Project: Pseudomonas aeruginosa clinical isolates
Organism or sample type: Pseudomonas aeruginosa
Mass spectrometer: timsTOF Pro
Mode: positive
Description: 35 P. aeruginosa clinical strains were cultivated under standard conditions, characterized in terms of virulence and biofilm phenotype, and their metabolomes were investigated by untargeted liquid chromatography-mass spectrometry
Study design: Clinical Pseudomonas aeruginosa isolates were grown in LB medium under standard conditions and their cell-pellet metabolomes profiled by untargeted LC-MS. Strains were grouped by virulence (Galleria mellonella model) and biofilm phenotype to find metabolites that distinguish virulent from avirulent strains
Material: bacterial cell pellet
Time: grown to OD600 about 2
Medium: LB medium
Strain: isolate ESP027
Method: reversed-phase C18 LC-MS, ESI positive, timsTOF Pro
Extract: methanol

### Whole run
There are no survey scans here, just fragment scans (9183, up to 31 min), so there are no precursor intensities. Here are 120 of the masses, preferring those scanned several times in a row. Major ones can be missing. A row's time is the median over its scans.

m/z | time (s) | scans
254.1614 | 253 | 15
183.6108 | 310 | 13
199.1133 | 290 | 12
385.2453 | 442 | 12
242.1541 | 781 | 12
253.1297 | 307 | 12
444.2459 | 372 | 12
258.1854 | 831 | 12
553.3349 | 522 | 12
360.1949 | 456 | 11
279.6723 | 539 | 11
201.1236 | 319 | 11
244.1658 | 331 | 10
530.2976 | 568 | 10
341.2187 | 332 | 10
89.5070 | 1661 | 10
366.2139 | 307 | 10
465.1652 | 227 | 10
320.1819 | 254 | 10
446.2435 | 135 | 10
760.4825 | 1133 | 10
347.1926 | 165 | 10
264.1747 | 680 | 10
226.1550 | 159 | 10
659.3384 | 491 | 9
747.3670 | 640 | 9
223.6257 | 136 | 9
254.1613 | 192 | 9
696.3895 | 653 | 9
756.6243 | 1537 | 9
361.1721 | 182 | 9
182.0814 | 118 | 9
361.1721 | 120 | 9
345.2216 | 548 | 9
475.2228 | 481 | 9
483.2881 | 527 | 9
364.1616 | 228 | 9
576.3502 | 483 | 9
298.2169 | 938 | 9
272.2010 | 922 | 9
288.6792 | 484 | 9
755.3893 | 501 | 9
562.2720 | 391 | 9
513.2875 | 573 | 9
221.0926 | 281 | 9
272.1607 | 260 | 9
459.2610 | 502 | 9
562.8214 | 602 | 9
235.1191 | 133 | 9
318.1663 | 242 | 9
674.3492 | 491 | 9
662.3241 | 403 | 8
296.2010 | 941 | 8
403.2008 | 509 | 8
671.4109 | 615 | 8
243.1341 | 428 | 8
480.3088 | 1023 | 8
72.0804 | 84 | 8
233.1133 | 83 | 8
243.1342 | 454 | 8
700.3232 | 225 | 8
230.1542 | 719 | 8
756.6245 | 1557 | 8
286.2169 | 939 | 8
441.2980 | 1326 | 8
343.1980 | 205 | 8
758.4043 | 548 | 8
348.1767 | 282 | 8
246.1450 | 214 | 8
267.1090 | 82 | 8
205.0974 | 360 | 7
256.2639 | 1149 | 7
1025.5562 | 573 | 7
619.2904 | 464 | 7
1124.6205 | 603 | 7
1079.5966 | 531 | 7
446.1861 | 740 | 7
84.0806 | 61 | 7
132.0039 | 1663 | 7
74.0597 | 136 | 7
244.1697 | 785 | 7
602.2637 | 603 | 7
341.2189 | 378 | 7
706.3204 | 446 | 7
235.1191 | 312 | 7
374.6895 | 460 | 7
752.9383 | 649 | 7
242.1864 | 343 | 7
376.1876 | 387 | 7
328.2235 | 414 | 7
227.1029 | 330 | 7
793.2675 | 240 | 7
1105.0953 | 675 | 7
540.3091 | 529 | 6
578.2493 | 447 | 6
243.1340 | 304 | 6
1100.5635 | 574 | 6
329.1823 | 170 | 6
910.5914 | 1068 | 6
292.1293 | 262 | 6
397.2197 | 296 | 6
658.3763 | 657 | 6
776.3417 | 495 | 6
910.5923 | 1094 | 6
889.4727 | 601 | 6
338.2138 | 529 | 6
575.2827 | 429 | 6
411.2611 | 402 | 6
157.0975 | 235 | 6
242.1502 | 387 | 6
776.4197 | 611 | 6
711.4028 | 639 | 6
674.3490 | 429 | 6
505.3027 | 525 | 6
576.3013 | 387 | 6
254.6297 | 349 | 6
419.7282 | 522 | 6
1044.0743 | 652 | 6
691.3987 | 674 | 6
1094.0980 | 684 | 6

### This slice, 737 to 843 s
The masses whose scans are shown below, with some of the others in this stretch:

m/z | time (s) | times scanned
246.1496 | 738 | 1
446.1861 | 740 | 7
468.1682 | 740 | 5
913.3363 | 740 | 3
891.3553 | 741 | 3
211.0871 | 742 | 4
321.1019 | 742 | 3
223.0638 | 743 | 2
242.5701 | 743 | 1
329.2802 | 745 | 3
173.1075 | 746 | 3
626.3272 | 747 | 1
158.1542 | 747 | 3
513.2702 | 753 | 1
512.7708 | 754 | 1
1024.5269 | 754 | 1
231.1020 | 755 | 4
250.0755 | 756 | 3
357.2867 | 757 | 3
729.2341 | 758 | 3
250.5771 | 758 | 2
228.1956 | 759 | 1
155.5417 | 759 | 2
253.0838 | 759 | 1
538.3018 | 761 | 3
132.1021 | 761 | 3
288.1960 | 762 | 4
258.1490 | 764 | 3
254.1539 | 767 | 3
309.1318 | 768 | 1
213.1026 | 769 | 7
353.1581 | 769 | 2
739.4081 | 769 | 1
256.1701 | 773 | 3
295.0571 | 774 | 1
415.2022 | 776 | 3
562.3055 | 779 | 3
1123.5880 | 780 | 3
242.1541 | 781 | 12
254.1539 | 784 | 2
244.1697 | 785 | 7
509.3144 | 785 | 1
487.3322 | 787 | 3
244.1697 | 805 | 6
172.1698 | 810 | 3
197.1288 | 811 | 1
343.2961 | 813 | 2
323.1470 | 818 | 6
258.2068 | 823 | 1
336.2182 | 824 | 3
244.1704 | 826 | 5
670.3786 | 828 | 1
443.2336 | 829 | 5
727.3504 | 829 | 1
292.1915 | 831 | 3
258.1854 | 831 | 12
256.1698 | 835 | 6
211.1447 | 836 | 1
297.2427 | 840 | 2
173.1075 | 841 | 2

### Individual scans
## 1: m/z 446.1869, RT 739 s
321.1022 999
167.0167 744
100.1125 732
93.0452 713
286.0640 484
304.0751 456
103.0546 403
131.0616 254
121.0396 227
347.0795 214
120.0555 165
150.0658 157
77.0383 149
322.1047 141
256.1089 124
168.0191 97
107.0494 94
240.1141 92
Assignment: Ion C21H28N5O4S+, likely [M+H]+ of C21H27N5O4S; structure open. Class: Benzene and substituted derivatives.
Fragment ions:
  321.1022 C14H17N4O3S+ (loss of C7H11NO)
  304.0751 C14H14N3O3S+ (loss of C7H14N2O)
  286.0640 C14H12N3O2S+ (loss of C7H16N2O2)
  256.1089 C14H14N3O2+ (loss of C7H14N2O2S)
  167.0167 C8H7O2S+
  150.0658 C7H8N3O+
  121.0396 C6H5N2O+
  120.0555 C6H6N3+
  107.0494 C7H7O+
  103.0546 C8H7+
  100.1125 C6H14N+
  93.0452 C5H5N2+
  77.0383 C6H5+

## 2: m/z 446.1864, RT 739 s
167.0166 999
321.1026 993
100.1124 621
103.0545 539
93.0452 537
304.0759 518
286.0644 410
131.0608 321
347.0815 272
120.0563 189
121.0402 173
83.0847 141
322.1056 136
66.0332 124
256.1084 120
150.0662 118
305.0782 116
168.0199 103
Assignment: Ion C21H28N5O4S+, likely [M+H]+ of C21H27N5O4S; structure open. Class: Benzene and substituted derivatives.
Fragment ions:
  347.0815 C15H15N4O4S+ (loss of C6H13N)
  321.1026 C14H17N4O3S+ (loss of C7H11NO)
  304.0759 C14H14N3O3S+ (loss of C7H14N2O)
  286.0644 C14H12N3O2S+ (loss of C7H16N2O2)
  167.0166 C8H7O2S+
  150.0662 C7H8N3O+
  131.0608 C8H7N2+
  121.0402 C6H5N2O+
  120.0563 C6H6N3+
  103.0545 C8H7+
  100.1124 C6H14N+
  93.0452 C5H5N2+
  83.0847 C6H11+
  66.0332 C4H4N+

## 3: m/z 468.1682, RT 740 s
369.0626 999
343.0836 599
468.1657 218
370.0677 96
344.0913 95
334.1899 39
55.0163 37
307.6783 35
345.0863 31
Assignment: Comes out with scan 1, and together they fit one molecule, C21H27N5O4S, as [M+H]+ there and [M+Na]+ here. That would make the ion C21H27N5NaO4S+.
Fragment ions:
  468.1657 C21H27N5NaO4S+ precursor
  369.0626 C15H14N4NaO4S+ (loss of C6H13N)
  343.0836 C14H16N4NaO3S+ (loss of C7H11NO)

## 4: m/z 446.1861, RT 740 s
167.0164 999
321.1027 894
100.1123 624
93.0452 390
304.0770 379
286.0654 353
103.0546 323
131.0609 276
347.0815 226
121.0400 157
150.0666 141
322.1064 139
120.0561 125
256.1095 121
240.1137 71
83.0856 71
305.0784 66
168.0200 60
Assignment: Ion C21H28N5O4S+, likely [M+H]+ of C21H27N5O4S; structure open. Class: Benzene and substituted derivatives.
Fragment ions:
  347.0815 C15H15N4O4S+ (loss of C6H13N)
  321.1027 C14H17N4O3S+ (loss of C7H11NO)
  304.0770 C16H16O4S+•
  286.0654 C14H12N3O2S+ (loss of C7H16N2O2)
  256.1095 C16H16O3+•
  167.0164 C8H7O2S+
  150.0666 C7H8N3O+
  131.0609 C8H7N2+
  121.0400 C6H5N2O+
  120.0561 C6H6N3+
  103.0546 C8H7+
  100.1123 C6H14N+
  93.0452 C5H5N2+
  83.0856 C6H11+

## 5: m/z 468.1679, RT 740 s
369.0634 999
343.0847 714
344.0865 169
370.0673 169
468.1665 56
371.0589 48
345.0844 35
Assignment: Comes out with scan 1, and together they fit one molecule, C21H27N5O4S, as [M+H]+ there and [M+Na]+ here. The ion is then C21H27N5NaO4S+.
Fragment ions:
  468.1665 C21H27N5NaO4S+ precursor
  369.0634 C15H14N4NaO4S+ (loss of C6H13N)
  343.0847 C14H16N4NaO3S+ (loss of C7H11NO)

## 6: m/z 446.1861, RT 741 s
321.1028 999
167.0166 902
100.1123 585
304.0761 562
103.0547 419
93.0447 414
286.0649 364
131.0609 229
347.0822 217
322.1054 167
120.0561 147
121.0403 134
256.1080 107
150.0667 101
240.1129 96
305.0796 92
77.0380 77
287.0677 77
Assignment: Ion C21H28N5O4S+, likely [M+H]+ of C21H27N5O4S; structure open. Class: Benzene and substituted derivatives.
Fragment ions:
  347.0822 C15H15N4O4S+ (loss of C6H13N)
  321.1028 C14H17N4O3S+ (loss of C7H11NO)
  304.0761 C14H14N3O3S+ (loss of C7H14N2O)
  286.0649 C14H12N3O2S+ (loss of C7H16N2O2)
  167.0166 C8H7O2S+
  150.0667 C7H8N3O+
  131.0609 C8H7N2+
  121.0403 C6H5N2O+
  120.0561 C6H6N3+
  103.0547 C8H7+
  100.1123 C6H14N+
  93.0447 C5H5N2+
  77.0380 C6H5+

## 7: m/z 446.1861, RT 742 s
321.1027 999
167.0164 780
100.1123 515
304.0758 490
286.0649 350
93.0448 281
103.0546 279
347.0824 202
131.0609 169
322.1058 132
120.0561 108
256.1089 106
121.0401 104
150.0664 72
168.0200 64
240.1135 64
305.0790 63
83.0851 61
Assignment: Ion C21H28N5O4S+, likely [M+H]+ of C21H27N5O4S; structure open. Class: Benzene and substituted derivatives.
Fragment ions:
  347.0824 C15H15N4O4S+ (loss of C6H13N)
  321.1027 C14H17N4O3S+ (loss of C7H11NO)
  304.0758 C14H14N3O3S+ (loss of C7H14N2O)
  286.0649 C14H12N3O2S+ (loss of C7H16N2O2)
  167.0164 C8H7O2S+
  150.0664 C7H8N3O+
  131.0609 C8H7N2+
  121.0401 C6H5N2O+
  120.0561 C6H6N3+
  103.0546 C8H7+
  100.1123 C6H14N+
  93.0448 C5H5N2+
  83.0851 C6H11+

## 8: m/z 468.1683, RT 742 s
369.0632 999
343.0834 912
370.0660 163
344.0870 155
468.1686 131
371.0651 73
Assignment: Appears at about the same time as scan 1, and the two masses fit one molecule, C21H27N5O4S, as [M+H]+ there and [M+Na]+ here. So this ion is probably C21H27N5NaO4S+.
Fragment ions:
  468.1686 C21H27N5NaO4S+ precursor
  369.0632 C15H14N4NaO4S+ (loss of C6H13N)
  343.0834 C14H16N4NaO3S+ (loss of C7H11NO)

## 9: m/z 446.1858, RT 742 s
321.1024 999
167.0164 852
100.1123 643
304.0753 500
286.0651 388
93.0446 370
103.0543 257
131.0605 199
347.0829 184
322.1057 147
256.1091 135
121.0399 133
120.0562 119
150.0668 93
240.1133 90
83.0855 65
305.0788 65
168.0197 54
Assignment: Ion C21H28N5O4S+, likely [M+H]+ of C21H27N5O4S; structure open. Class: Benzene and substituted derivatives.
Fragment ions:
  321.1024 C14H17N4O3S+ (loss of C7H11NO)
  304.0753 C14H14N3O3S+ (loss of C7H14N2O)
  286.0651 C14H12N3O2S+ (loss of C7H16N2O2)
  256.1091 C14H14N3O2+ (loss of C7H14N2O2S)
  167.0164 C8H7O2S+
  150.0668 C7H8N3O+
  131.0605 C8H7N2+
  121.0399 C6H5N2O+
  120.0562 C6H6N3+
  103.0543 C8H7+
  100.1123 C6H14N+
  93.0446 C5H5N2+
  83.0855 C6H11+

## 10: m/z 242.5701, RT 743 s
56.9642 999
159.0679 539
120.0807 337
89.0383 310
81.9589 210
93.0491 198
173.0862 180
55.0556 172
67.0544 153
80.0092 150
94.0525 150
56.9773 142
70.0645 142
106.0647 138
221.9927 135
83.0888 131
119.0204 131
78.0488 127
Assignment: No annotation.

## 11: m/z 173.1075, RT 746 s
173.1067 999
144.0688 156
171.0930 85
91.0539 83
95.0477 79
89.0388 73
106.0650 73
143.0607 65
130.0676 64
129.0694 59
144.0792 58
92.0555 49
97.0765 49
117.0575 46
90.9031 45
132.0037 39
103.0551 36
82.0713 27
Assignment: Ion formula C11H13N2+; adduct and structure open.
Fragment ions:
  173.1067 C11H13N2+ precursor
  144.0688 C9H8N2+•
  143.0607 C9H7N2+ (loss of C2H6)
  129.0694 C10H9+ (loss of CH4N2)
  117.0575 C8H7N+•
  106.0650 C7H8N+ (loss of C4H5N)
  103.0551 C8H7+ (loss of C3H6N2)
  97.0765 C5H9N2+ (loss of C6H4)
  91.0539 C7H7+ (loss of C4H6N2)
  89.0388 C7H5+ (loss of C4H8N2)

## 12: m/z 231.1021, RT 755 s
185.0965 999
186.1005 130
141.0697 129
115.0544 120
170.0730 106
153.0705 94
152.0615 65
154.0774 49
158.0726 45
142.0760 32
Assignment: Ion C14H15O3+, likely [M+H]+ of C14H14O3; structure open. Class: Naphthalenes.
Fragment ions:
  185.0965 C13H13O+ (loss of CH2O2)
  170.0730 C12H10O+•
  153.0705 C12H9+ (loss of C2H6O3)
  141.0697 C11H9+ (loss of C3H6O3)
  115.0544 C9H7+ (loss of C5H8O3)

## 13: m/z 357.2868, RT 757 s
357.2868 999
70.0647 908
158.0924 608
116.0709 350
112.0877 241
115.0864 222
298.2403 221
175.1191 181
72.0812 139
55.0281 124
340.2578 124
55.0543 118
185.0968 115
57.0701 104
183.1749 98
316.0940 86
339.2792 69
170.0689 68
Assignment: Level 3: C18H36N4O3 | [M+H]+ | Arg-C12:0 or isomer | CCCCCCCCCCCC(=O)NC(CCCNC(=N)N)C(=O)O Chain, branch and double-bond positions are not determined. Belongs to Organic acids and derivatives / Carboxylic acids and derivatives.
Fragment ions:
  357.2868 C18H37N4O3+ precursor
  183.1749 C12H23O+ (loss of C6H14N4O2)
  175.1191 C6H15N4O2+ (loss of C12H22O)
  158.0924 C6H12N3O2+ (loss of C12H25NO)
  116.0709 C5H10NO2+
  115.0864 C5H11N2O+
  112.0877 C5H10N3+
  72.0812 C4H10N+
  70.0647 C4H8N+
  57.0701 C4H9+

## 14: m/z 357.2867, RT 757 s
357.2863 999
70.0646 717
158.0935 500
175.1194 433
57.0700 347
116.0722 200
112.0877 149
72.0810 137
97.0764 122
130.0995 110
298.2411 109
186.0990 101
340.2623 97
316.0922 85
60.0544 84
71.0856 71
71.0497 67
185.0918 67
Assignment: Tentative: Arg-C12:0 (C18H36N4O3, [M+H]+), CCCCCCCCCCCC(=O)NC(CCCNC(=N)N)C(=O)O, or a close isomer. Branching and double-bond position are not determined by this spectrum. Compound class: Organic acids and derivatives / Carboxylic acids and derivatives.
Fragment ions:
  357.2863 C18H37N4O3+ precursor
  175.1194 C6H15N4O2+ (loss of C12H22O)
  158.0935 C6H12N3O2+ (loss of C12H25NO)
  112.0877 C5H10N3+
  97.0764 C5H9N2+
  72.0810 C4H10N+
  71.0856 C5H11+
  71.0497 C4H7O+
  70.0646 C4H8N+
  57.0700 C4H9+

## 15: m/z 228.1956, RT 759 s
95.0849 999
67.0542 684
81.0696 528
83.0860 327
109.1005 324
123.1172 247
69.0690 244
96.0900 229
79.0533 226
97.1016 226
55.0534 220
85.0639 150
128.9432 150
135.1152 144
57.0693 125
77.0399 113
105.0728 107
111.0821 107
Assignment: Ion formula C13H26NO2+; adduct and structure open. A better scan would help confirm this.
Fragment ions:
  123.1172 C9H15+ (loss of C4H11NO2)
  109.1005 C8H13+ (loss of C5H13NO2)
  97.1016 C7H13+ (loss of C6H13NO2)
  95.0849 C7H11+ (loss of C6H15NO2)
  83.0860 C6H11+ (loss of C7H15NO2)
  81.0696 C6H9+ (loss of C7H17NO2)
  69.0690 C5H9+ (loss of C8H17NO2)
  67.0542 C5H7+ (loss of C8H19NO2)
  57.0693 C4H9+ (loss of C9H17NO2)
  55.0534 C4H7+ (loss of C9H19NO2)

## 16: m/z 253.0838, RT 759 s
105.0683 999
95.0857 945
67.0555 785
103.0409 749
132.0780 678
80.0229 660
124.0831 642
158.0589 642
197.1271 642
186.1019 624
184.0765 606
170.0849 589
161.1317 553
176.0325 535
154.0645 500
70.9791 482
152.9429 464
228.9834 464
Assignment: Elutes with scan 12, and the two masses fit one molecule, C14H14O3, as [M+H]+ there and [M+Na]+ here. Without that clue: Fragments with one fitting formula: 95.0857 C7H11+.

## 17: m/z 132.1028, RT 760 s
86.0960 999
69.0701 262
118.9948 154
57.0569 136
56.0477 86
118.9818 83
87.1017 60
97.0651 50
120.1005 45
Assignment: Ion C6H14NO2+, likely [M+H]+ of C6H13NO2; structure open. Class: Carboxylic acids and derivatives.
Possible structures for C6H13NO2 [M+H]+ (probability):
  Isoleucine, CCC(C)C(N)C(=O)O (36%)
  none of these (64%)
Fragment ions:
  97.0651 C6H9O+ (loss of H2O + NH3)
  86.0960 C5H12N+ (loss of CH2O2)
  69.0701 C5H9+ (loss of CH5NO2)

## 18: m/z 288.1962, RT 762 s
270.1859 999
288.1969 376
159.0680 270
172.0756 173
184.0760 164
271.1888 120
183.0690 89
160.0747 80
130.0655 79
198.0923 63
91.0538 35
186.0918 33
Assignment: Ion formula C18H26NO2+; adduct and structure open. Class: Quinolines and derivatives.
Fragment ions:
  288.1969 C18H26NO2+ precursor
  270.1859 C18H24NO+ (loss of H2O)
  172.0756 C11H10NO+ (loss of C7H16O)
  159.0680 C10H9NO+•
  130.0655 C9H8N+ (loss of C9H18O2)

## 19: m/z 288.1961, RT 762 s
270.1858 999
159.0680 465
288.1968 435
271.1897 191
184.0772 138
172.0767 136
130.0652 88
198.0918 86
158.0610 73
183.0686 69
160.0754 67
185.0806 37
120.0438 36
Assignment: Ion formula C18H26NO2+; adduct and structure open.
Fragment ions:
  288.1968 C18H26NO2+ precursor
  270.1858 C18H24NO+ (loss of H2O)
  172.0767 C11H10NO+ (loss of C7H16O)
  160.0754 C10H10NO+ (loss of C8H16O)
  159.0680 C10H9NO+•
  158.0610 C10H8NO+ (loss of C8H18O)
  130.0652 C9H8N+ (loss of C9H18O2)

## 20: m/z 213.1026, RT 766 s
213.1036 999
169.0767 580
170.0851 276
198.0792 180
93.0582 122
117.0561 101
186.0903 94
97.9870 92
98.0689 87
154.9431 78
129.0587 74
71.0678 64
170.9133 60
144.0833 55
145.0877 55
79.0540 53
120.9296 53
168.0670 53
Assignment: Ion C13H13N2O+, likely [M+H]+ of C13H12N2O; structure open.
Possible structures for C13H12N2O [M+H]+ (probability):
  Harmine, COc1ccc2c(c1)[nH]c1c(C)nccc12 (39%)
  6-Methoxyharman, COc1ccc2[nH]c3c(C)nccc3c2c1 (16%)
  none of these (45%)
Fragment ions:
  213.1036 C13H13N2O+ precursor
  198.0792 C12H10N2O+•
  170.0851 C11H10N2+•
  169.0767 C11H9N2+ (loss of C2H4O)
  93.0582 C6H7N+•
  79.0540 C6H7+ (loss of C7H6N2O)

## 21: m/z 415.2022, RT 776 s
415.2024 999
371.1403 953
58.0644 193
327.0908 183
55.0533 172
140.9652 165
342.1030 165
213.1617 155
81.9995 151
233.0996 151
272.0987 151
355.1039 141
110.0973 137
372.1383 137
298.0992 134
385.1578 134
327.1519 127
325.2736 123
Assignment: Tentative composition C26H27N2O3+.

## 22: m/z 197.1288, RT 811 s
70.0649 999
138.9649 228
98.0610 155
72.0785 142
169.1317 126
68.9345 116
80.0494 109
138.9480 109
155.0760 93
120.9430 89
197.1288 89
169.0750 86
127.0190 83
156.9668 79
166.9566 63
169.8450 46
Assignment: Ion C10H17N2O2+, likely [M+H]+ of C10H16N2O2; structure open.
Fragment ions:
  197.1288 C10H17N2O2+ precursor
  98.0610 C5H8NO+ (loss of C5H9NO)
  80.0494 C5H6N+ (loss of C5H11NO2)
  70.0649 C4H8N+ (loss of C6H9NO2)

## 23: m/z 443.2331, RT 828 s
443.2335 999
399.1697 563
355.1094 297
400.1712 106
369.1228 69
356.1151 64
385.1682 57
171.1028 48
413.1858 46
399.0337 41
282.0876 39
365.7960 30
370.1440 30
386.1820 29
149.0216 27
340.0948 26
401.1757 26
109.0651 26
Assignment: Ion formula C28H31N2O3+; adduct and structure open. Class: Benzopyrans.
Fragment ions:
  443.2335 C28H31N2O3+ precursor
  413.1858 C26H25N2O3+ (loss of C2H6)
  399.1697 C25H23N2O3+ (loss of C3H8)
  385.1682 C25H23NO3+•
  370.1440 C24H20NO3+ (loss of C4H11N)
  171.1028 C9H15O3+
  109.0651 C7H9O+

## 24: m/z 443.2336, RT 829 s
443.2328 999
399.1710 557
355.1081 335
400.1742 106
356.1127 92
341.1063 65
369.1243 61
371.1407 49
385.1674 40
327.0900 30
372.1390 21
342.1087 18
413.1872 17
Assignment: Ion formula C28H31N2O3+; adduct and structure open. Class: Benzopyrans.
Fragment ions:
  443.2328 C28H31N2O3+ precursor
  399.1710 C25H23N2O3+ (loss of C3H8)
  371.1407 C23H19N2O3+ (loss of C5H12)
  341.1063 C22H15NO3+•

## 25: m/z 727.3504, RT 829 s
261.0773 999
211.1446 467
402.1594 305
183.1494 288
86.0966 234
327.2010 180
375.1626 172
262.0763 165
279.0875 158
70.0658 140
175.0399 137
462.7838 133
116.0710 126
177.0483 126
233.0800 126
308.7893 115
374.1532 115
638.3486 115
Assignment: Fragments with one fitting formula: 116.0710 C5H10NO2+, 86.0966 C5H12N+, 70.0658 C4H8N+. Possible markers: 86.0966 (leucine or isoleucine immonium).

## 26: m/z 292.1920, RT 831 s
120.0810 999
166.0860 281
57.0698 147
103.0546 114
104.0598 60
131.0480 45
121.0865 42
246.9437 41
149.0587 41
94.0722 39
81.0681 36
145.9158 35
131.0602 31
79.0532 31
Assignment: [M+H]+ of C17H25NO3; best candidate, uncertain: Phe-C8:0, CCCCCCCC(=O)NC(Cc1ccccc1)C(=O)O. Class: Carboxylic acids and derivatives.
Possible structures for C17H25NO3 [M+H]+ (probability):
  Phe-C8:0, CCCCCCCC(=O)NC(Cc1ccccc1)C(=O)O (70%)
  none of these (30%)
Fragment ions:
  166.0860 C9H12NO2+ (loss of C8H14O)
  120.0810 C8H10N+ (loss of C9H16O3)
  103.0546 C8H7+ (loss of C9H19NO3)
  57.0698 C4H9+

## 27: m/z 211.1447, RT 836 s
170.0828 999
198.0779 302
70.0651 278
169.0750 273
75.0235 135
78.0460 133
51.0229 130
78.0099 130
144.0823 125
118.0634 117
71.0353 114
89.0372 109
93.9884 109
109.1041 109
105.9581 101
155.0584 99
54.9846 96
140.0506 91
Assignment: Fragments with one fitting formula: 70.0651 C4H8N+, 51.0229 C4H3+. Possible markers: 70.0651 (proline immonium).

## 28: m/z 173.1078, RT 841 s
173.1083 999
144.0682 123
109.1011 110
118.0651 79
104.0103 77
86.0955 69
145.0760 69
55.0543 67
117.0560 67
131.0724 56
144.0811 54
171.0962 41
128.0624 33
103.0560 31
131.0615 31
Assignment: Ion formula C11H13N2+; adduct and structure open.
Fragment ions:
  173.1083 C11H13N2+ precursor
  145.0760 C9H9N2+ (loss of C2H4)
  144.0811 C10H10N+ (loss of CH3N)
  144.0682 C9H8N2+•
  131.0724 C9H9N+•
  131.0615 C8H7N2+ (loss of C3H6)
  128.0624 C10H8+•
  118.0651 C8H8N+ (loss of C3H5N)
  55.0543 C4H7+ (loss of C7H6N2)

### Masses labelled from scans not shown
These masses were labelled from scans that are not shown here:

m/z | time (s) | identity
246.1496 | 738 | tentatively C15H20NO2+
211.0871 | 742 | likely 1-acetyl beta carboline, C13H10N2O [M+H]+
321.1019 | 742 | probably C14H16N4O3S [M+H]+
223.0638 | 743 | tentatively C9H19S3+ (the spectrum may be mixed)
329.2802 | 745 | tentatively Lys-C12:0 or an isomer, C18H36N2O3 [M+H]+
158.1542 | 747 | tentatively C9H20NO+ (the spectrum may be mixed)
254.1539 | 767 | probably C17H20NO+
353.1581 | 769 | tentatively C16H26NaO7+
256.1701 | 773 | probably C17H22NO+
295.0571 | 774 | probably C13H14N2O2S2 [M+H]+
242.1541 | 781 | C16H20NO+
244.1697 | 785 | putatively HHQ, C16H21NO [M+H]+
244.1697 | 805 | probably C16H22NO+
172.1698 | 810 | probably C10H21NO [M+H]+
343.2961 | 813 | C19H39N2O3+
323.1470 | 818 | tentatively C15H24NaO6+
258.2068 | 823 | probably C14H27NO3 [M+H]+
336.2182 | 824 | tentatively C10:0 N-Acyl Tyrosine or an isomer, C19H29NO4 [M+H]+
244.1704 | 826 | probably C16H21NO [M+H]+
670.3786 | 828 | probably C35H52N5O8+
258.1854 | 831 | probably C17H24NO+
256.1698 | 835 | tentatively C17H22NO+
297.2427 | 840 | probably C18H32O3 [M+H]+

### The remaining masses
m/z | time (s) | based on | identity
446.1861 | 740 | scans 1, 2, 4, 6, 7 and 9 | probably C21H27N5O4S [M+H]+
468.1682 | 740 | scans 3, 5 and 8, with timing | probably [M+Na]+ of the molecule that gives 446.1861 (C21H27N5O4S)
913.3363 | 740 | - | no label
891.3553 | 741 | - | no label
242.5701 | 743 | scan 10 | no label
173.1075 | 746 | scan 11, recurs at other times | C11H13N2+ (perhaps background, or a peak's tail)
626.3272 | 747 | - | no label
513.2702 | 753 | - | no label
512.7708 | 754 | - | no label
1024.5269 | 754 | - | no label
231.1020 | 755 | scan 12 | probably C14H14O3 [M+H]+
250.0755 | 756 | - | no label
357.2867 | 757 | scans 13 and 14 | tentatively Arg-C12:0 or an isomer, C18H36N4O3 [M+H]+
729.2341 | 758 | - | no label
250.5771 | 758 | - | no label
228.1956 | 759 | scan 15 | probably C13H26NO2+
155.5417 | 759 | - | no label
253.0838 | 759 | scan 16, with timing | probably [M+Na]+ of the molecule that gives 231.1020 (C14H14O3)
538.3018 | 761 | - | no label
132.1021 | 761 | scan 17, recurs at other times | probably C6H13NO2 [M+H]+ (perhaps background, or a peak's tail)
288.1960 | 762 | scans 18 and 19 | C18H26NO2+
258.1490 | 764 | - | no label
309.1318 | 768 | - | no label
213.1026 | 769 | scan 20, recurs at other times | probably C13H12N2O [M+H]+ (perhaps background, or a peak's tail)
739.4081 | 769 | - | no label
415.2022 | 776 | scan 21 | tentatively C26H27N2O3+
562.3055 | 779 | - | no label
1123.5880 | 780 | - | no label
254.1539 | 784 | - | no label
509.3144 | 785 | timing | probably [2M+Na]+ of the molecule that gives 244.1697 (putatively HHQ)
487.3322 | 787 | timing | probably [2M+H]+ of the molecule that gives 244.1697 (putatively HHQ)
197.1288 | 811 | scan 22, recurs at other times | probably C10H16N2O2 [M+H]+ (perhaps background, or a peak's tail)
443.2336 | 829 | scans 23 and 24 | C28H31N2O3+
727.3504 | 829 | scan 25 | no label
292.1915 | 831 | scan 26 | tentatively Phe-C8:0, C17H25NO3 [M+H]+
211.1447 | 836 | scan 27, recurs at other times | no label (perhaps background, or a peak's tail)
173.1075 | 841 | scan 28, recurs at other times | C11H13N2+ (perhaps background, or a peak's tail)

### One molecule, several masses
- At 740 s, 2 masses probably come from one molecule, C21H27N5O4S: 446.1861 [M+H]+ and 468.1682 [M+Na]+.
- At 755 s, 2 masses probably come from one molecule, C14H14O3: 231.1020 [M+H]+ and 253.0838 [M+Na]+.
- At 785 s, 3 masses probably come from one molecule, putatively HHQ (C16H21NO): 244.1697 [M+H]+, 487.3322 [2M+H]+ and 509.3144 [2M+Na]+.